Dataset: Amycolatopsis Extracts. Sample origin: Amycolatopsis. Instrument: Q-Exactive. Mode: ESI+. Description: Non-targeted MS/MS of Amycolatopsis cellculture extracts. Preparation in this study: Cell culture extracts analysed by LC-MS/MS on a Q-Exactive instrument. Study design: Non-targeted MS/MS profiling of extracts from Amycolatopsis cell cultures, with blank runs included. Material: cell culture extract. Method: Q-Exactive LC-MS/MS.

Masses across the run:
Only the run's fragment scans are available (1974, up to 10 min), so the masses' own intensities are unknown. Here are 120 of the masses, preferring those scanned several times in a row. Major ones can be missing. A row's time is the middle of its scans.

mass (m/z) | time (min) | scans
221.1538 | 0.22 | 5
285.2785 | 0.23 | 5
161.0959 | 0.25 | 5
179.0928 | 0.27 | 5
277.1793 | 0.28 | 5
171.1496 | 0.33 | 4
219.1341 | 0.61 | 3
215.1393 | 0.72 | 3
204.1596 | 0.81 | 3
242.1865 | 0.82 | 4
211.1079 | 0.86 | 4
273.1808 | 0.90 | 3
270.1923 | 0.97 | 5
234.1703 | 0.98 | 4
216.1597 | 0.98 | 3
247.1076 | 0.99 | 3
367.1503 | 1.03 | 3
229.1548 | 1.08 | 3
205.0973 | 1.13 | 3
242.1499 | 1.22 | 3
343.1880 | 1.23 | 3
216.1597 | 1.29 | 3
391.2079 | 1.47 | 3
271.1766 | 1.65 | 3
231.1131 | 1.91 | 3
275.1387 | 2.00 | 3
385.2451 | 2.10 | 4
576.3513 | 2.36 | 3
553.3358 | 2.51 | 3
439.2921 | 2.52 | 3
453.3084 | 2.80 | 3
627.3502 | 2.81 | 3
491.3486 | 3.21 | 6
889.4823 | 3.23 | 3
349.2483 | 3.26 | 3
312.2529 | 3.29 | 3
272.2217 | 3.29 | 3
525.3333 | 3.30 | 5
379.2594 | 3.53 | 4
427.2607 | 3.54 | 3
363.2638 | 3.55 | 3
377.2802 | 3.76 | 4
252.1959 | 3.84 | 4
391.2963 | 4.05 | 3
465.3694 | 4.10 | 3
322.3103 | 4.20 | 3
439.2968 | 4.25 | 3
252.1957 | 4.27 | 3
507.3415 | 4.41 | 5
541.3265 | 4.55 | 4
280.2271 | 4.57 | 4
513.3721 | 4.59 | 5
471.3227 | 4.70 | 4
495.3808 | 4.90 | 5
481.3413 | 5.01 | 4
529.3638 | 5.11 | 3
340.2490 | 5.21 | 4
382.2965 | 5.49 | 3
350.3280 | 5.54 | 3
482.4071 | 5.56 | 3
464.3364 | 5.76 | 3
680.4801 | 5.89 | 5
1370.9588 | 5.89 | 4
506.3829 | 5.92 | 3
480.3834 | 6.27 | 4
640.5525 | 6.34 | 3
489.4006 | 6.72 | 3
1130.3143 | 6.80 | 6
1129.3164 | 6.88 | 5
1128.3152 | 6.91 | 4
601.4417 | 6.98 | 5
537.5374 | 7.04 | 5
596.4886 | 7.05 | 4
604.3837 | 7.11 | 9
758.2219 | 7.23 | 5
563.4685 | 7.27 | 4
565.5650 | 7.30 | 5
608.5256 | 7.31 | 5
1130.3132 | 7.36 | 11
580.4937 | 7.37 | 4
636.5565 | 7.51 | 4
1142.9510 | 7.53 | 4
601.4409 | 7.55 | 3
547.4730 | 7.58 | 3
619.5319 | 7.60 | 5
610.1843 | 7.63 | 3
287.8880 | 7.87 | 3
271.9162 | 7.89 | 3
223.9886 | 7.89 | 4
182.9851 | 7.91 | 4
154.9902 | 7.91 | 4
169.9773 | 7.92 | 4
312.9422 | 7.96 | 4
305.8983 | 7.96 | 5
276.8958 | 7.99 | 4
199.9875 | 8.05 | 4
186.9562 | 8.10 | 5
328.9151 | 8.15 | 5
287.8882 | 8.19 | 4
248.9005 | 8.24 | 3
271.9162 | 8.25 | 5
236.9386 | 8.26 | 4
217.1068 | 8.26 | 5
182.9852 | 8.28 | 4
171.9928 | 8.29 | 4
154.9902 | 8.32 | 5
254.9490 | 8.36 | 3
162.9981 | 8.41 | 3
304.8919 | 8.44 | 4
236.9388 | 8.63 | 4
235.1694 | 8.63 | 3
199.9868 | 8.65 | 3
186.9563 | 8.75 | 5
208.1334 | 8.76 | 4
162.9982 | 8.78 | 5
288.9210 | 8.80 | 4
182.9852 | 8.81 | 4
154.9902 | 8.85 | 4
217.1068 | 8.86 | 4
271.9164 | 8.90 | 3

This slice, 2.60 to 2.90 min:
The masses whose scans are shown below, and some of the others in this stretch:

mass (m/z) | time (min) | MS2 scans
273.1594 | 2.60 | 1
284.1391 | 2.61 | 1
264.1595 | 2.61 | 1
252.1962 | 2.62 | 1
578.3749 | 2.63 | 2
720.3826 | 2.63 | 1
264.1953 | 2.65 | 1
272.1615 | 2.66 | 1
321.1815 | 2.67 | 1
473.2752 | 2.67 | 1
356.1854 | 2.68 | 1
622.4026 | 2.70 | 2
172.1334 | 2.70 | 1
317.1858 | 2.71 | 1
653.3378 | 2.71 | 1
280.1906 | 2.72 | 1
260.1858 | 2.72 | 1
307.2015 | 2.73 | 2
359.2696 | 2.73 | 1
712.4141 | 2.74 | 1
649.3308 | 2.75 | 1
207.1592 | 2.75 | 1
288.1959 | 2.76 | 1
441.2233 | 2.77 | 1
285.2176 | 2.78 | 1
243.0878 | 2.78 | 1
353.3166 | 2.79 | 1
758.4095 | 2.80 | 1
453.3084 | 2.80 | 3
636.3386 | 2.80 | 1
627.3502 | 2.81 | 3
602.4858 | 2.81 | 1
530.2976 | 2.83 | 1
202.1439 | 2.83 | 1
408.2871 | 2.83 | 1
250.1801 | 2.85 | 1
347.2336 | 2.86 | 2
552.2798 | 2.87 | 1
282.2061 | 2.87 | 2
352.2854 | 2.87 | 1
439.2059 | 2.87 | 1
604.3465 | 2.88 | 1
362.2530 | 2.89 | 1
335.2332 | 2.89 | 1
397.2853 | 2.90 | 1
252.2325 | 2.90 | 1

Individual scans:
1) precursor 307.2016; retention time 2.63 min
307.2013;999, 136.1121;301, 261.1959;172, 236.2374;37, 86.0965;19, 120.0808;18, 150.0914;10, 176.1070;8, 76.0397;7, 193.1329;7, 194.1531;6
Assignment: Tentatively CCc1cccc(C)c1NC(=O)CNC(C(=O)O)C(C)CC or a related isomer (C17H26N2O3, [M+H]+). Class: Carboxylic acids and derivatives.
Fragment ions: 307.2013 C17H27N2O3+ precursor; 261.1959 C16H25N2O+; 136.1121 C9H14N+; 120.0808 C8H10N+; 86.0965 C5H12N+

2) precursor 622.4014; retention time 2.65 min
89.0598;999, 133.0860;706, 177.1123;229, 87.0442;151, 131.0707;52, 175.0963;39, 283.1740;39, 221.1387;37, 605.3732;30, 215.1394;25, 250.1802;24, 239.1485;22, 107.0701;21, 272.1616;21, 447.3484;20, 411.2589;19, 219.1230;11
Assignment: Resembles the [M+NH4]+ spectrum of dodecaethylene glycol (OCCOCCOCCOCCOCCOCCOCCOCCOCCOCCOCCOCCO, m/z 564.3590); the precursor differs by +C3H6O. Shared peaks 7, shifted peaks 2. Ion C27H60NO14+, neutral C27H56O14. The scaffold is a hypothesis.
Fragment ions: 605.3732 C27H57O14+; 221.1387 C10H21O5+; 177.1123 C8H17O4+; 175.0963 C8H15O4+; 133.0860 C6H13O3+; 131.0707 C6H11O3+; 89.0598 C4H9O2+; 87.0442 C4H7O2+

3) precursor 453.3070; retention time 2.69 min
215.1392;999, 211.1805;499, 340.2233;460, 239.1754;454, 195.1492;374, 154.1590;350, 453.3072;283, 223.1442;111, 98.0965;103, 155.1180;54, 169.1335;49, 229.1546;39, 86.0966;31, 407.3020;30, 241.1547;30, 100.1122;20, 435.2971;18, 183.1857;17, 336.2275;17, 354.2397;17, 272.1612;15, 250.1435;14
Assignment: Likely formula C23H40N4O5 ([M+H]+, ion C23H41N4O5+).
Fragment ions: 453.3072 C23H41N4O5+ precursor; 340.2233 C17H30N3O4+; 239.1754 C13H23N2O2+; 223.1442 C12H19N2O2+; 215.1392 C10H19N2O3+; 211.1805 C12H23N2O+; 195.1492 C11H19N2O+; 169.1335 C9H17N2O+; 155.1180 C8H15N2O+; 154.1590 C10H20N+; 98.0965 C6H12N+

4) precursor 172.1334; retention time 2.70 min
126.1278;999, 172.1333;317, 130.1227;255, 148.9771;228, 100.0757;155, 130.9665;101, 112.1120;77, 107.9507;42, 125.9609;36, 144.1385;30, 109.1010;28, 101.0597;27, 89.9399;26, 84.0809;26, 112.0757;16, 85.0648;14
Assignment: Ion formula C9H18NO2+; adduct and structure open.
Fragment ions: 172.1333 C9H18NO2+ precursor; 130.1227 C7H16NO+; 126.1278 C8H16N+; 112.1120 C7H14N+; 100.0757 C5H10NO+

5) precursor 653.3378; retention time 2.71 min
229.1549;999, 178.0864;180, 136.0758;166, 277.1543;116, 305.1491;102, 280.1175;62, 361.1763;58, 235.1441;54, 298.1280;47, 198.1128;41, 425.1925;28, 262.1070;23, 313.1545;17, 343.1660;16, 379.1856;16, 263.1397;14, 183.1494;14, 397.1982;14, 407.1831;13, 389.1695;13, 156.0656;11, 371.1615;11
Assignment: Likely formula C31H48N4O11 ([M+H]+, ion C31H49N4O11+). Class: Carboxylic acids and derivatives.
Chance of each structure for C31H48N4O11 [M+H]+: CCC(C)C(NC(=O)C1CCCN1C(=O)C(NC(=O)C(Cc1ccc(O)cc1)NCC(=O)C(O)C(O)C(O)CO)C(C)C)C(=O)O (in silico), p=0.05; CC(C)CC(NC(=O)C1CCCN1C(=O)C(NC(=O)C(Cc1ccc(O)cc1)NCC(=O)C(O)C(O)C(O)CO)C(C)C)C(=O)O (in silico), p=0.05; something else, p=0.90
Fragment ions: 361.1763 C19H25N2O5+; 305.1491 C16H21N2O4+; 298.1280 C14H20NO6+; 280.1175 C14H18NO5+; 277.1543 C15H21N2O3+; 235.1441 C13H19N2O2+; 229.1549 C11H21N2O3+; 198.1128 C10H16NO3+; 178.0864 C10H12NO2+; 136.0758 C8H10NO+

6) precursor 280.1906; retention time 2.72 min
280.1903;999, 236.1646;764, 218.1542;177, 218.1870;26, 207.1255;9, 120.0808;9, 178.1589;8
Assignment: Ion formula C16H26NO3+; adduct and structure open.
Fragment ions: 280.1903 C16H26NO3+ precursor; 236.1646 C14H22NO2+; 218.1542 C14H20NO+

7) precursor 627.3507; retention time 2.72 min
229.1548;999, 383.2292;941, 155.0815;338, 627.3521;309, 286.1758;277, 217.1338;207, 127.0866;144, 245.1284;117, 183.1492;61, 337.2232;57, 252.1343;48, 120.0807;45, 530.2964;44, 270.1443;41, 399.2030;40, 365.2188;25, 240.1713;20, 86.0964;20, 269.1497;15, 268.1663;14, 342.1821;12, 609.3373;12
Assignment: [M+H]+ of C32H46N6O7; probably Isoleucine, L-prolyl-phenylalanyl-prolylglycyl-prolyl-, CCC(C)C(NC(=O)C1CCCN1C(=O)CNC(=O)C1CCCN1C(=O)C(Cc1ccccc1)NC(=O)C1CCCN1)C(=O)O or a near isomer. Class: Polypeptides.
Fragment ions: 627.3521 C32H47N6O7+ precursor; 530.2964 C27H40N5O6+; 383.2292 C18H31N4O5+; 286.1758 C13H24N3O4+; 270.1443 C12H20N3O4+; 252.1343 C12H18N3O3+; 245.1284 C14H17N2O2+; 229.1548 C11H21N2O3+; 217.1338 C13H17N2O+; 183.1492 C10H19N2O+; 155.0815 C7H11N2O2+; 127.0866 C6H11N2O+; 120.0807 C8H10N+

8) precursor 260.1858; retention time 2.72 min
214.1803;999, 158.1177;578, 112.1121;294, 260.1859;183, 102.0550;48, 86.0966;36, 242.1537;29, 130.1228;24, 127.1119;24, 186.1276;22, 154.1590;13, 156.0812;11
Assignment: Ion formula C13H26NO4+; adduct and structure open. Class: Carboxylic acids and derivatives.
Fragment ions: 260.1859 C13H26NO4+ precursor; 214.1803 C12H24NO2+; 158.1177 C8H16NO2+; 112.1121 C7H14N+; 102.0550 C4H8NO2+

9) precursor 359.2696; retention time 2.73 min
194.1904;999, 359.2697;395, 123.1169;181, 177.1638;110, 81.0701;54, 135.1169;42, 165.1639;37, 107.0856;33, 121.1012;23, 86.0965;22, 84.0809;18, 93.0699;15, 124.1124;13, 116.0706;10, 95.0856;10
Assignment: Ion formula C22H35N2O2+; adduct and structure open.
Fragment ions: 359.2697 C22H35N2O2+ precursor; 194.1904 C13H24N+; 177.1638 C13H21+; 135.1169 C10H15+; 123.1169 C9H15+; 81.0701 C6H9+

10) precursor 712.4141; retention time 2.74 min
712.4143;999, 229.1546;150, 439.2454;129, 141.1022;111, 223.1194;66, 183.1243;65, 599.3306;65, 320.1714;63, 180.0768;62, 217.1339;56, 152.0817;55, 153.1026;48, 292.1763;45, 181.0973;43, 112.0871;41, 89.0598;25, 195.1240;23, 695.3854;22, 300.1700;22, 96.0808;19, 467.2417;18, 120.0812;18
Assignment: Precursor loses NH3 to 695.3854. By mass alone: 153.1026 C8H13N2O+, 152.0817 C7H10N3O+, 120.0812 C8H10N+, 96.0808 C6H10N+, 89.0598 C4H9O2+. Possible markers: 89.0598 (polyethylene glycol unit). Ranked ion formulas (unconfirmed): C34H58N5O11+ 0.20.

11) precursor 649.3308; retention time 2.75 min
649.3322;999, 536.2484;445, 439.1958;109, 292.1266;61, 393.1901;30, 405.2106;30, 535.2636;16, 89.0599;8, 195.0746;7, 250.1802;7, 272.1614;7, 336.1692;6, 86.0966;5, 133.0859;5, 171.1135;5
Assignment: Appears at about the same time as scan 7, and together they fit one molecule, C32H46N6O7, as [M+H]+ there and [M+Na]+ here. [M+Na]+ of C32H46N6O7; probably Isoleucine, L-prolyl-phenylalanyl-prolylglycyl-prolyl-, CCC(C)C(NC(=O)C1CCCN1C(=O)CNC(=O)C1CCCN1C(=O)C(Cc1ccccc1)NC(=O)C1CCCN1)C(=O)O or a near isomer. Class: Polypeptides.

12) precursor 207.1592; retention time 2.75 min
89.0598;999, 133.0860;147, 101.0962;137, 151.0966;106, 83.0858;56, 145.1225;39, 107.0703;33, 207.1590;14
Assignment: Best structure, with high confidence: Triethylene glycol monobutyl ether, CCCCOCCOCCOCCO (C10H22O4, [M+H]+). Class: Organooxygen compounds.
Chance of each structure for C10H22O4 [M+H]+: Triethylene glycol monobutyl ether, CCCCOCCOCCOCCO, p=0.98; something else, p=0.02
Fragment ions: 207.1590 C10H23O4+ precursor; 151.0966 C6H15O4+ from *OCCOCCOCCO; 133.0860 C6H13O3+ from *CCOCCOCCO; 101.0962 C6H13O+ from *CCOCCCC; 89.0598 C4H9O2+ from *CCOCCO; 83.0858 C6H11+

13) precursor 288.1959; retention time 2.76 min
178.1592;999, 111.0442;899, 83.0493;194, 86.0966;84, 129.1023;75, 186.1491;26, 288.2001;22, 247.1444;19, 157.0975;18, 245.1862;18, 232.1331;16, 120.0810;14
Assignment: Ion formula C18H26NO2+; adduct and structure open.
Fragment ions: 178.1592 C12H20N+; 111.0442 C6H7O2+; 86.0966 C5H12N+; 83.0493 C5H7O+

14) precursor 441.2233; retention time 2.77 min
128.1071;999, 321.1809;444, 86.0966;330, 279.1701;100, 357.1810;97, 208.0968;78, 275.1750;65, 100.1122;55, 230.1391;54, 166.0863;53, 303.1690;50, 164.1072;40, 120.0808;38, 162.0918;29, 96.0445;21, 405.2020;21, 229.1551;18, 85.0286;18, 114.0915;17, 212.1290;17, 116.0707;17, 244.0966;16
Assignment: Likely formula C21H32N2O8 ([M+H]+, ion C21H33N2O8+). Class: Carboxylic acids and derivatives.
Chance of each structure for C21H32N2O8 [M+H]+: CC(C)CC(NC1OC(CO)C(O)C(O)C1O)C(=O)NC(Cc1ccccc1)C(=O)O (in silico), p=0.11; something else, p=0.89
Fragment ions: 357.1810 C20H25N2O4+; 321.1809 C17H25N2O4+; 303.1690 C17H23N2O3+; 279.1701 C15H23N2O3+; 275.1750 C16H23N2O2+; 230.1391 C11H20NO4+; 208.0968 C11H14NO3+; 166.0863 C9H12NO2+; 164.1072 C10H14NO+; 128.1071 C7H14NO+; 100.1122 C6H14N+; 86.0966 C5H12N+

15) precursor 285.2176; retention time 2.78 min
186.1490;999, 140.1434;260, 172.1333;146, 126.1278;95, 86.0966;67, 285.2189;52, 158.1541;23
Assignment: Ion formula C15H29N2O3+; adduct and structure open. Class: Carboxylic acids and derivatives.
Fragment ions: 285.2189 C15H29N2O3+ precursor; 186.1490 C10H20NO2+; 172.1333 C9H18NO2+; 140.1434 C9H18N+; 126.1278 C8H16N+; 86.0966 C5H12N+

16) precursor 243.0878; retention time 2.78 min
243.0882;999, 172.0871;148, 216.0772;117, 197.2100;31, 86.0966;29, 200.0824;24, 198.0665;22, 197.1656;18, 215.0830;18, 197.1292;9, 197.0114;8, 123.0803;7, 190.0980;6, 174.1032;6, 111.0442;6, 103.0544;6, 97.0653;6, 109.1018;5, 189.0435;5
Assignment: Best structure, with high confidence: lumichrome, Cc1cc2nc3[nH]c(=O)[nH]c(=O)c3nc2cc1C (C12H10N4O2, [M+H]+). Class: Pteridines and derivatives.
Chance of each structure for C12H10N4O2 [M+H]+: lumichrome, Cc1cc2nc3[nH]c(=O)[nH]c(=O)c3nc2cc1C, p=0.91; something else, p=0.09
Fragment ions: 243.0882 C12H11N4O2+ precursor; 216.0772 C11H10N3O2+; 200.0824 C11H10N3O+; 198.0665 C11H8N3O+; 172.0871 C10H10N3+

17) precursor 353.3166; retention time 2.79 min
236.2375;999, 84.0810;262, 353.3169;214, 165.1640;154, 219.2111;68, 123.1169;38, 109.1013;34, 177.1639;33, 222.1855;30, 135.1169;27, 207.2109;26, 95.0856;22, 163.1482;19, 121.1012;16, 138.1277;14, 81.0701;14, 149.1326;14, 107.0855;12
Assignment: Ion formula C21H41N2O2+; adduct and structure open.
Fragment ions: 353.3169 C21H41N2O2+ precursor; 236.2375 C16H30N+; 219.2111 C16H27+; 165.1640 C12H21+; 84.0810 C5H10N+

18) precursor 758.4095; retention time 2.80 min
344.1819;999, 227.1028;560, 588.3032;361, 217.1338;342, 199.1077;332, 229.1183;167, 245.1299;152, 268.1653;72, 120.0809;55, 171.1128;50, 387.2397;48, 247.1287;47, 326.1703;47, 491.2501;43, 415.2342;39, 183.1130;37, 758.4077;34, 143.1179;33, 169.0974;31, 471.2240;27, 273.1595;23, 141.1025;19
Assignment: Likely formula C37H55N7O10 ([M+H]+, ion C37H56N7O10+).
Chance of each structure for C37H55N7O10 [M+H]+: CC(NC(=O)C(N)C(C)C)C(=O)N1CCCC1C(=O)NC(Cc1ccccc1)C(=O)N1CCCC1C(=O)NC(CCC(=O)O)C(=O)NC(C(=O)O)C(C)C (in silico), p=0.15; something else, p=0.85
Fragment ions: 758.4077 C37H56N7O10+ precursor; 588.3032 C29H42N5O8+; 491.2501 C24H35N4O7+; 326.1703 C15H24N3O5+; 268.1653 C13H22N3O3+; 247.1287 C10H19N2O5+; 245.1299 C14H17N2O2+; 229.1183 C10H17N2O4+; 217.1338 C13H17N2O+; 199.1077 C9H15N2O3+; 171.1128 C8H15N2O2+; 120.0809 C8H10N+

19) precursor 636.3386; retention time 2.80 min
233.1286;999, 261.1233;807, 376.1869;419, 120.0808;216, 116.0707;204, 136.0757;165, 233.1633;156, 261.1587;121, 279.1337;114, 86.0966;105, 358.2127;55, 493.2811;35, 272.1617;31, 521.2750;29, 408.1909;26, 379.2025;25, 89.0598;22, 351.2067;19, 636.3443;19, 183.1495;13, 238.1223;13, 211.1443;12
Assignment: Likely formula C34H45N5O7 ([M+H]+, ion C34H46N5O7+).
Chance of each structure for C34H45N5O7 [M+H]+: CC(C)CC(NC(=O)C(N)Cc1ccccc1)C(=O)N1CCCC1C(=O)NC(Cc1ccc(O)cc1)C(=O)N1CCCC1C(=O)O (in silico), p=0.06; CCC(C)C(NC(=O)C(N)Cc1ccccc1)C(=O)N1CCCC1C(=O)NC(Cc1ccc(O)cc1)C(=O)N1CCCC1C(=O)O (in silico), p=0.05; something else, p=0.89
Fragment ions: 636.3443 C34H46N5O7+ precursor; 376.1869 C19H26N3O5+; 358.2127 C20H28N3O3+; 279.1337 C14H19N2O4+; 261.1233 C14H17N2O3+; 233.1286 C13H17N2O2+; 136.0757 C8H10NO+; 120.0808 C8H10N+; 116.0707 C5H10NO2+; 86.0966 C5H12N+

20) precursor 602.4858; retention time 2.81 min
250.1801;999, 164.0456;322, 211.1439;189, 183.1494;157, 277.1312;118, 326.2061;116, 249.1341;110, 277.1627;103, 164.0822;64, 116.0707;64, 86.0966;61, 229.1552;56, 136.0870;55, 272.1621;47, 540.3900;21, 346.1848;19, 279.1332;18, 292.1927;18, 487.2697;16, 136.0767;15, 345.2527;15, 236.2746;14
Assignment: By mass alone: 116.0707 C5H10NO2+, 86.0966 C5H12N+.

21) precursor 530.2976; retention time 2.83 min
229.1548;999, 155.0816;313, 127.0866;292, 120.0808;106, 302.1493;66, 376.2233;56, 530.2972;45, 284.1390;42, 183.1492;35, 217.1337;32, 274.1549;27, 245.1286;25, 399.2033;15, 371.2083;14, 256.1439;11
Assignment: Likely formula C27H39N5O6 ([M+H]+, ion C27H40N5O6+). Class: Polypeptides.
Chance of each structure for C27H39N5O6 [M+H]+: CCC(C)C(NC(=O)C1CCCN1C(=O)C(Cc1ccccc1)NC(=O)C1CCCN1C(=O)CN)C(=O)O, p=0.49; CC(C)CC(NC(=O)C1CCCN1C(=O)C(Cc1ccccc1)NC(=O)C1CCCN1C(=O)CN)C(=O)O, p=0.21; something else, p=0.30
Fragment ions: 530.2972 C27H40N5O6+ precursor; 376.2233 C20H30N3O4+; 302.1493 C16H20N3O3+; 284.1390 C16H18N3O2+; 229.1548 C11H21N2O3+; 155.0816 C7H11N2O2+; 127.0866 C6H11N2O+; 120.0808 C8H10N+

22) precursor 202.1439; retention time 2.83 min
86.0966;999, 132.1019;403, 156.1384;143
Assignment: Likely formula C10H19NO3 ([M+H]+, ion C10H20NO3+). Class: Carboxylic acids and derivatives.
Fragment ions: 156.1384 C9H18NO+; 132.1019 C6H14NO2+; 86.0966 C5H12N+

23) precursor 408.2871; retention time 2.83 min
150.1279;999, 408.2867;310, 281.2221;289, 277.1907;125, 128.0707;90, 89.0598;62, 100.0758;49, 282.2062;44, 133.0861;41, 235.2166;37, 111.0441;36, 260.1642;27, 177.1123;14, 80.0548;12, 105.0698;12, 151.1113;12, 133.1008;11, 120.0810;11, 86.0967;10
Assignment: By mass alone: 150.1279 C10H16N+, 89.0598 C4H9O2+. Ranked ion formulas (unconfirmed): C22H38N3O4+ 0.14.

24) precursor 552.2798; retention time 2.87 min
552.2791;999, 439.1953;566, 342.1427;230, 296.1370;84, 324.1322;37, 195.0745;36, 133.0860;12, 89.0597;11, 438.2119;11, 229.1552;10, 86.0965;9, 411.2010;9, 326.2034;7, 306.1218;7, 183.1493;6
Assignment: Appears at about the same time as scan 21, and the two masses fit one molecule, C27H39N5O6, as [M+H]+ there and [M+Na]+ here. Tentatively CC(C)CC(NC(=O)C1CCCN1C(=O)C(Cc1ccccc1)NC(=O)C1CCCN1C(=O)CN)C(=O)O or a related isomer (C27H39N5O6, [M+Na]+). Class: Polypeptides.
Fragment ions: 552.2791 C27H39N5NaO6+ precursor; 195.0745 C7H12N2NaO3+

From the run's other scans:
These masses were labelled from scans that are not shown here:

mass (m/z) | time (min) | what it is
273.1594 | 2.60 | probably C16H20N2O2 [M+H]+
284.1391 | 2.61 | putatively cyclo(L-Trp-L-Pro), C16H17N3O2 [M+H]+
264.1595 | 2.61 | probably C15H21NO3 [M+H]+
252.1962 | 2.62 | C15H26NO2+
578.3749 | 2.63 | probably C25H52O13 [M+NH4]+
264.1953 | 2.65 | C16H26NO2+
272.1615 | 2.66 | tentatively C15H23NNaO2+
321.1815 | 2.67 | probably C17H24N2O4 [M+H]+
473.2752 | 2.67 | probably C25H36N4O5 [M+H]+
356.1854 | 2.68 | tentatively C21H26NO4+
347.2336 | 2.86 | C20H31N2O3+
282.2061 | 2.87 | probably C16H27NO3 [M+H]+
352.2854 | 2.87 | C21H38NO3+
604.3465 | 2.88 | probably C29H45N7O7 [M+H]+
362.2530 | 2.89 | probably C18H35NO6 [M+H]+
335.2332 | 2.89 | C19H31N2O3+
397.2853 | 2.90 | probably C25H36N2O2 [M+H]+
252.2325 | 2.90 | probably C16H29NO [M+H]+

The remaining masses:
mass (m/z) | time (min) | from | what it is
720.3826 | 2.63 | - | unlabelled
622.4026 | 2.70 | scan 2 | probably C27H56O14 [M+NH4]+
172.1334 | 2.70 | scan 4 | C9H18NO2+
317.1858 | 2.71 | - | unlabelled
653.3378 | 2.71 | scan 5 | probably C31H48N4O11 [M+H]+
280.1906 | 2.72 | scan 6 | C16H26NO3+
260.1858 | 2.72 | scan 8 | C13H26NO4+
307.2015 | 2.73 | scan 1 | tentatively CCc1cccc(C)c1NC(=O)CNC(C(=O)O)C(C)CC or an isomer, C17H26N2O3 [M+H]+
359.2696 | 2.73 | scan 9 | C22H35N2O2+
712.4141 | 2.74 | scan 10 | unlabelled
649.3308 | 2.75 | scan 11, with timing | probably [M+Na]+ of the molecule that gives 627.3502 (C32H46N6O7)
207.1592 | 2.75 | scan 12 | Triethylene glycol monobutyl ether, C10H22O4 [M+H]+, usually a lab contaminant
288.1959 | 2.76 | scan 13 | C18H26NO2+
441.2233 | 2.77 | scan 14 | probably C21H32N2O8 [M+H]+
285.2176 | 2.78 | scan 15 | C15H29N2O3+
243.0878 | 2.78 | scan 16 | lumichrome, C12H10N4O2 [M+H]+
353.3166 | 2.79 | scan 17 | C21H41N2O2+
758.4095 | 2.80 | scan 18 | probably C37H55N7O10 [M+H]+
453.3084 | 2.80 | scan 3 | probably C23H40N4O5 [M+H]+
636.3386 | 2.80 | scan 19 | probably C34H45N5O7 [M+H]+
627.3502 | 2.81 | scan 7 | likely Isoleucine, L-prolyl-phenylalanyl-prolylglycyl-prolyl- or an isomer, C32H46N6O7 [M+H]+
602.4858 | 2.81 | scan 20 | unlabelled
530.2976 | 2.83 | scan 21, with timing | probably [M+H]+ of the molecule that gives 552.2798 (C27H39N5O6)
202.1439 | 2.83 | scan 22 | probably C10H19NO3 [M+H]+
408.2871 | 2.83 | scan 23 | unlabelled
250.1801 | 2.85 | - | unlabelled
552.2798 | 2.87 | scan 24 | tentatively CC(C)CC(NC(=O)C1CCCN1C(=O)C(Cc1ccccc1)NC(=O)C1CCCN1C(=O)CN)C(=O)O or an isomer, C27H39N5O6 [M+Na]+
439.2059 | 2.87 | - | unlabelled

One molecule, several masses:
- At 2.81 min, 2 masses probably come from one molecule, likely Isoleucine, L-prolyl-phenylalanyl-prolylglycyl-prolyl- or an isomer (C32H46N6O7): 627.3502 [M+H]+ and 649.3308 [M+Na]+.
- At 2.87 min, 2 masses probably come from one molecule, tentatively CC(C)CC(NC(=O)C1CCCN1C(=O)C(Cc1ccccc1)NC(=O)C1CCCN1C(=O)CN)C(=O)O or an isomer (C27H39N5O6): 552.2798 [M+Na]+ and 530.2976 [M+H]+.